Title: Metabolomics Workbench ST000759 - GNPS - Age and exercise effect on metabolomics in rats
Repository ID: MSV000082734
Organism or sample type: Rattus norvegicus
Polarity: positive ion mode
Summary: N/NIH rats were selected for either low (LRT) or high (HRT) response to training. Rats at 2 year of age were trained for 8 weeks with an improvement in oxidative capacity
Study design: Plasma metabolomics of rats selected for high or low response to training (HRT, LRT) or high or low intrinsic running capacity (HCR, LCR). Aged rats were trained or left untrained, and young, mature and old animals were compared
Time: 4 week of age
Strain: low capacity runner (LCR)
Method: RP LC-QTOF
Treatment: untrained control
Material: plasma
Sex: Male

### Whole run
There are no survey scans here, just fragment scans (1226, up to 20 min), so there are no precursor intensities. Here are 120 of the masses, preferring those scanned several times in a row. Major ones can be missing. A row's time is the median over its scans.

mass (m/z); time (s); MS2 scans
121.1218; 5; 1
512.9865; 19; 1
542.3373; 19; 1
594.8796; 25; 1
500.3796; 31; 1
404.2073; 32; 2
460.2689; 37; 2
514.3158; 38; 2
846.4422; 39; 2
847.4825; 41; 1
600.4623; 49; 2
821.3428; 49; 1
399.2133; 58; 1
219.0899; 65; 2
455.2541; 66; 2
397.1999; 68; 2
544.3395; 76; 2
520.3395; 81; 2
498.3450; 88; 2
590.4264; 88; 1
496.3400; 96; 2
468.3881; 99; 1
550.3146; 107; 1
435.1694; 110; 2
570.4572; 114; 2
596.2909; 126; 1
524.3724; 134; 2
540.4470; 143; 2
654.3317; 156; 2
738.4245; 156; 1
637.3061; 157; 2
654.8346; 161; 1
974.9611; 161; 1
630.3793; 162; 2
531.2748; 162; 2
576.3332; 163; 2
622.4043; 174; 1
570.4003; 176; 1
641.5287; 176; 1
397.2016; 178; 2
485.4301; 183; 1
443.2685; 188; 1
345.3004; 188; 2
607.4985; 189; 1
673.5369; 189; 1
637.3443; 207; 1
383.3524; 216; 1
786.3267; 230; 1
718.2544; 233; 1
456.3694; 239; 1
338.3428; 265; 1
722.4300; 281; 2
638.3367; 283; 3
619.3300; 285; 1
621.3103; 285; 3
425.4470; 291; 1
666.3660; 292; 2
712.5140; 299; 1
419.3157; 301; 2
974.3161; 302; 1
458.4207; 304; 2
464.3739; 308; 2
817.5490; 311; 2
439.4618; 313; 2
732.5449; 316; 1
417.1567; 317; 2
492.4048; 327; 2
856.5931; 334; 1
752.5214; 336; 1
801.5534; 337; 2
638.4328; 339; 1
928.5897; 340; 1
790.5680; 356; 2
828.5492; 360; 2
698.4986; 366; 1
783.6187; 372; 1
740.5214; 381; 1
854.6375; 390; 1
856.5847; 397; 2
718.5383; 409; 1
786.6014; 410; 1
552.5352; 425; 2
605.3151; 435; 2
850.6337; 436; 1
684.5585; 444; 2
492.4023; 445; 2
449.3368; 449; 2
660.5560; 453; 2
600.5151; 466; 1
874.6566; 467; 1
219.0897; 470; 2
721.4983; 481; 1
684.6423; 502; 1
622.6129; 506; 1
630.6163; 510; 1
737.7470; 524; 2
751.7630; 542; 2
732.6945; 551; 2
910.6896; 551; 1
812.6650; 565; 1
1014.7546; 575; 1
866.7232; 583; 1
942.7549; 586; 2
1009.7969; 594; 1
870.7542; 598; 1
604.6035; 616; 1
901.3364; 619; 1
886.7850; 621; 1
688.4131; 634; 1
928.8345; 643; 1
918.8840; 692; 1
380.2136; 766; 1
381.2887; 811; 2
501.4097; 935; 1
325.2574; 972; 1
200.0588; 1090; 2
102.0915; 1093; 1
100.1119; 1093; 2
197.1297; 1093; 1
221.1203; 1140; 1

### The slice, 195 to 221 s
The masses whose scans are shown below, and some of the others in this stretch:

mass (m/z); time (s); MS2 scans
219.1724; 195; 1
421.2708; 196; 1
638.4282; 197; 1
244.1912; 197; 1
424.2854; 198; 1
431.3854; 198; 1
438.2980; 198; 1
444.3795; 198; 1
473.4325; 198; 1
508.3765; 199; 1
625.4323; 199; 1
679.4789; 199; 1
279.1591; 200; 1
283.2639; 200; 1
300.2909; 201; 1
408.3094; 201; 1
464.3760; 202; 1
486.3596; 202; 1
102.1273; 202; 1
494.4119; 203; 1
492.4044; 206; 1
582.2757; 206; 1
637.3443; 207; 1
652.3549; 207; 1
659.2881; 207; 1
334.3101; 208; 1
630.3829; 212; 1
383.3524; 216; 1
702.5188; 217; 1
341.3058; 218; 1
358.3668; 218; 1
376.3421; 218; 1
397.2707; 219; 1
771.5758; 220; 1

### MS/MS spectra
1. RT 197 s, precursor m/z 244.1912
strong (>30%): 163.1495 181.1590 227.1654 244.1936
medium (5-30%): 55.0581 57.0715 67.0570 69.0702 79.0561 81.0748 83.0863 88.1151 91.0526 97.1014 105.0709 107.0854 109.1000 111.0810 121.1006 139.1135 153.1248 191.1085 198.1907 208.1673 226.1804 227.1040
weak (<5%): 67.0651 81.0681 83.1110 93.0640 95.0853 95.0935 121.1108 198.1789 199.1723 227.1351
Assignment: Ion formula C13H26NO3+; adduct and structure open. Estimated probability 1.00.
Possible structures for C13H25NO3 [M+H]+ (probability): 13-amino-13-oxotridecanoic acid, NC(=O)CCCCCCCCCCCC(=O)O (in silico) 11% | something else 89%
Fragment ions: 69.0702 = C5H9+ | 83.0863 = C6H11+ | 95.0853 = C7H11+ | 97.1014 = C7H13+ | 105.0709 = C8H9+ | 107.0854 = C8H11+ | 111.0810 = C7H11O+ | 121.1006 = C9H13+ | 163.1495 = C12H19+ | 181.1590 = C12H21O+ | 226.1804 = C13H24NO2+ | 227.1654 = C13H23O3+ | 244.1936 = C13H26NO3+ (precursor)

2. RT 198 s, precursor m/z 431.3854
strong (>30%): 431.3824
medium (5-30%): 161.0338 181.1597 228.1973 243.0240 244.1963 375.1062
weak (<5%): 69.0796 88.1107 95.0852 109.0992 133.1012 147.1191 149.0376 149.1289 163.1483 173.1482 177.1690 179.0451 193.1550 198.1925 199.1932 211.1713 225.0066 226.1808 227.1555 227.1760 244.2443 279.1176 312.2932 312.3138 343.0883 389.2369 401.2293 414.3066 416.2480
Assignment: By mass alone: 163.1483 C12H19+, 133.1012 C10H13+. No confident formula. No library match.

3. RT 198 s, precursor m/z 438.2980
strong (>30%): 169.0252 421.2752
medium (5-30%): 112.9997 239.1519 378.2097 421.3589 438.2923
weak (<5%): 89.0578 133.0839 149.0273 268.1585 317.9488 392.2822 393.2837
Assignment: Tentative composition C21H45NO6P+. The call may need more than this one scan. Estimated probability 0.61.
Fragment ions: 112.9997 = CH6O4P+ | 169.0252 = C4H10O5P+ | 421.2752 = C21H42O6P+

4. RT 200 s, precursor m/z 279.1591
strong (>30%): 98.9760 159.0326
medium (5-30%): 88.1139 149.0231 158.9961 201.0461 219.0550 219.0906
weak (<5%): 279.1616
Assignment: Likely calcium adduct ion: CaC10H27N2O4+. Possibly formed in the source. Estimated probability 0.73.

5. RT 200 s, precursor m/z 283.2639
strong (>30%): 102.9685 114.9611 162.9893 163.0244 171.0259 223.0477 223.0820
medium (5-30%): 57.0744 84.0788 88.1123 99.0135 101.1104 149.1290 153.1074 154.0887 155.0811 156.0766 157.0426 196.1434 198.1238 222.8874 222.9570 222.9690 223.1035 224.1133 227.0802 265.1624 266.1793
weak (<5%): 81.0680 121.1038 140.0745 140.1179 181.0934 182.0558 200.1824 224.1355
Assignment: Tentative composition C18H35O2+. Much of the strong signal is not assigned to this ion.

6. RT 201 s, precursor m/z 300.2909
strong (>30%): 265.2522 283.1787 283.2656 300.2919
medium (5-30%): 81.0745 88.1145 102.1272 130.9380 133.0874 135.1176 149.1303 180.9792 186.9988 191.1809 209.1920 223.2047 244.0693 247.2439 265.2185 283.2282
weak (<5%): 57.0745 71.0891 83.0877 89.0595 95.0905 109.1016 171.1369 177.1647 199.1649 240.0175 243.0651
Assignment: A weak lead: FA 18:1, C18H34O2, [M+NH4]+. Estimated probability 0.51.
Fragment ions: 109.1016 = C8H13+ | 135.1176 = C10H15+ | 171.1369 = C10H19O2+ | 223.2047 = C15H27O+ | 247.2439 = C18H31+ | 265.2522 = C18H33O+ | 283.2656 = C18H35O2+ | 300.2919 = C18H38NO2+ (precursor)

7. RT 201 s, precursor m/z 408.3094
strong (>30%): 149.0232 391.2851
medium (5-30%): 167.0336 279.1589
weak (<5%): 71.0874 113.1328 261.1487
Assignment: C24H42NO4+; most likely C24H38O4 as [M+NH4]+. No structure assigned. Estimated probability 0.87. Class: Benzene and substituted derivatives.
Fragment ions: 149.0232 = C8H5O3+ | 167.0336 = C8H7O4+ | 279.1589 = C16H23O4+ | 391.2851 = C24H39O4+

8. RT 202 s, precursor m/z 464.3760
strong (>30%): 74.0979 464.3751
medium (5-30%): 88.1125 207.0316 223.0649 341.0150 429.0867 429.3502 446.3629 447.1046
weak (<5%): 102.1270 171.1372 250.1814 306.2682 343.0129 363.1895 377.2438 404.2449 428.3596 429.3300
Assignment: Likely siloxane background ion. Estimated probability 0.95.

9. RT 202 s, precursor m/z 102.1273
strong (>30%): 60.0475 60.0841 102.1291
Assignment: Tentative composition C6H16N+.

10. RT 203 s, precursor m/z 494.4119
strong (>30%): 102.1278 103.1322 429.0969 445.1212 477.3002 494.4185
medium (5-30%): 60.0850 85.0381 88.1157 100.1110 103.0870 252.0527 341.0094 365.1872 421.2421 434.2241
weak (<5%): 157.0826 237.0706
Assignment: By mass alone: 103.0870 C4H11N2O+, 102.1278 C6H16N+, 100.1110 C6H14N+. No confident formula. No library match.

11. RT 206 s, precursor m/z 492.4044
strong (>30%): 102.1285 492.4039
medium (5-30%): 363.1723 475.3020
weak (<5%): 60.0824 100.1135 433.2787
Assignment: By mass alone: 102.1285 C6H16N+. Formula candidates: C30H54NO4+ 0.46. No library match.

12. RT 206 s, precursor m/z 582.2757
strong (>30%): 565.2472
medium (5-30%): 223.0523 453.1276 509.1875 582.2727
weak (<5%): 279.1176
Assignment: Tentative composition C29H46NO7P2+. Estimated probability 0.59.
Fragment ions: 223.0523 = C11H12O3P+ | 279.1176 = C22H15+ | 453.1276 = C21H27O7P2+ | 509.1875 = C25H35O7P2+ | 565.2472 = C29H43O7P2+ | 582.2727 = C29H46NO7P2+ (precursor)

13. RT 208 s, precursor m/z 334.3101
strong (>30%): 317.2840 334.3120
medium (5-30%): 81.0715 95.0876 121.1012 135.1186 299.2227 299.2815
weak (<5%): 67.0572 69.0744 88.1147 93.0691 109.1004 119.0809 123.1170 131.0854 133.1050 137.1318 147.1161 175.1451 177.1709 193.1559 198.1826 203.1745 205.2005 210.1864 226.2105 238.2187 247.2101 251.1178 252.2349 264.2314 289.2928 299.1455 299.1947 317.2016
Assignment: Tentative composition C22H40NO+. Estimated probability 0.89.
Fragment ions: 93.0691 = C7H9+ | 109.1004 = C8H13+ | 121.1012 = C9H13+ | 123.1170 = C9H15+ | 131.0854 = C10H11+ | 137.1318 = C10H17+ | 147.1161 = C11H15+ | 210.1864 = C13H24NO+ | 238.2187 = C15H28NO+ | 252.2349 = C16H30NO+ | 264.2314 = C17H30NO+ | 317.2840 = C22H37O+ | 334.3120 = C22H40NO+ (precursor)

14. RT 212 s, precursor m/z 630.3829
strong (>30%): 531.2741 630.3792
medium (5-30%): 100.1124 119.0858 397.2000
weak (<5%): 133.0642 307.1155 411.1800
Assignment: By mass alone: 119.0858 C9H11+, 100.1124 C6H14N+. No confident formula. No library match.

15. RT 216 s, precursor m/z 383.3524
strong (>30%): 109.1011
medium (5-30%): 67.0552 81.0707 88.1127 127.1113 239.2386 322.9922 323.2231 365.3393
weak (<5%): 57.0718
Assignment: Ion formula C24H47O3+; adduct and structure open. Estimated probability 1.00.
Fragment ions: 67.0552 = C5H7+ | 81.0707 = C6H9+ | 109.1011 = C8H13+ | 127.1113 = C8H15O+ | 239.2386 = C16H31O+ | 365.3393 = C24H45O2+

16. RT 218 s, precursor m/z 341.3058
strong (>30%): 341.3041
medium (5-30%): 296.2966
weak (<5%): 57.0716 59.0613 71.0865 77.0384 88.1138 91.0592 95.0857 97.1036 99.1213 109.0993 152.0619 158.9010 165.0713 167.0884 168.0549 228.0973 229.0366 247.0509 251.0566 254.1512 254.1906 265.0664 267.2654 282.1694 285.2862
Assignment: By mass alone: 95.0857 C7H11+, 71.0865 C5H11+, 59.0613 C2H7N2+. No confident formula. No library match.

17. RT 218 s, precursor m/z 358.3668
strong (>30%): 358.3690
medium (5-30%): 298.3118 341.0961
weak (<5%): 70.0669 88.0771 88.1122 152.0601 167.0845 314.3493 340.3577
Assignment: Tentative composition C22H48NO2+. Estimated probability 0.83.
Fragment ions: 88.0771 = C4H10NO+ | 88.1122 = C5H14N+ | 298.3118 = C19H40NO+ | 340.3577 = C22H46NO+ | 358.3690 = C22H48NO2+ (precursor)

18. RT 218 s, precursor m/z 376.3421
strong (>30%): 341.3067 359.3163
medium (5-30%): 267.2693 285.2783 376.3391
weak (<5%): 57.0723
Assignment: C21H46NO4+; most likely C21H42O4 as [M+NH4]+. No structure assigned. Estimated probability 1.00. Class: Glycerolipids.
Fragment ions: 267.2693 = C18H35O+ | 285.2783 = C18H37O2+ | 341.3067 = C21H41O3+ | 359.3163 = C21H43O4+ | 376.3391 = C21H46NO4+ (precursor)

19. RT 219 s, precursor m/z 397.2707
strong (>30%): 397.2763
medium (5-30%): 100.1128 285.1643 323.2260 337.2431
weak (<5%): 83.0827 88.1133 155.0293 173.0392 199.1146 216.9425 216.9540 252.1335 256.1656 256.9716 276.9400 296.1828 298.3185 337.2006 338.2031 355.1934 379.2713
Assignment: Comes out with scan 18, and together they fit one molecule, C21H42O4, as [M+NH4]+ there and [M+K]+ here. Without that clue: By mass alone: 100.1128 C6H14N+, 88.1133 C5H14N+. No confident formula. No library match.

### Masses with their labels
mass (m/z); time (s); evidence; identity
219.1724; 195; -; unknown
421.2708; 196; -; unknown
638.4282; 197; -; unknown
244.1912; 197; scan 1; C13H26NO3+
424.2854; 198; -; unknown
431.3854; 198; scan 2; unknown
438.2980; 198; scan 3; tentatively C21H45NO6P+
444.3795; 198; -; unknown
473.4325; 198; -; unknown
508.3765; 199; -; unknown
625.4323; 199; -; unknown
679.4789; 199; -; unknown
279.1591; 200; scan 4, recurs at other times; probably a calcium adduct ion (perhaps background, or a peak's tail)
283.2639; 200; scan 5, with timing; probably [M+H]+ of the molecule that gives 300.2909 (tentatively FA 18:1)
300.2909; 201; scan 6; tentatively FA 18:1, C18H34O2 [M+NH4]+
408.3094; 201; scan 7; probably C24H38O4 [M+NH4]+
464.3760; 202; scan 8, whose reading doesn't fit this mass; unknown
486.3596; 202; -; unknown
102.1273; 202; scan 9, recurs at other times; tentatively C6H16N+ (perhaps background, or a peak's tail)
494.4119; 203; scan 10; unknown
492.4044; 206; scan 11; unknown
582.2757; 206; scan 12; tentatively C29H46NO7P2+
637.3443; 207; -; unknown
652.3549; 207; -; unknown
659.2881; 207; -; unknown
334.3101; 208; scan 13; tentatively C22H40NO+
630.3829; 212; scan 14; unknown
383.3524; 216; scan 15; C24H47O3+
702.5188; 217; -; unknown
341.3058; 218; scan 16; unknown
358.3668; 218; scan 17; tentatively C22H48NO2+
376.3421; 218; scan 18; probably C21H42O4 [M+NH4]+
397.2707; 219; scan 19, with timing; probably [M+K]+ of the molecule that gives 376.3421 (C21H42O4)
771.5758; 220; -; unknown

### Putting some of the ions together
- At 201 s, 2 masses probably come from one molecule, tentatively FA 18:1 (C18H34O2): 300.2909 [M+NH4]+ and 283.2639 [M+H]+.
- At 218 s, 2 masses probably come from one molecule, C21H42O4: 376.3421 [M+NH4]+ and 397.2707 [M+K]+.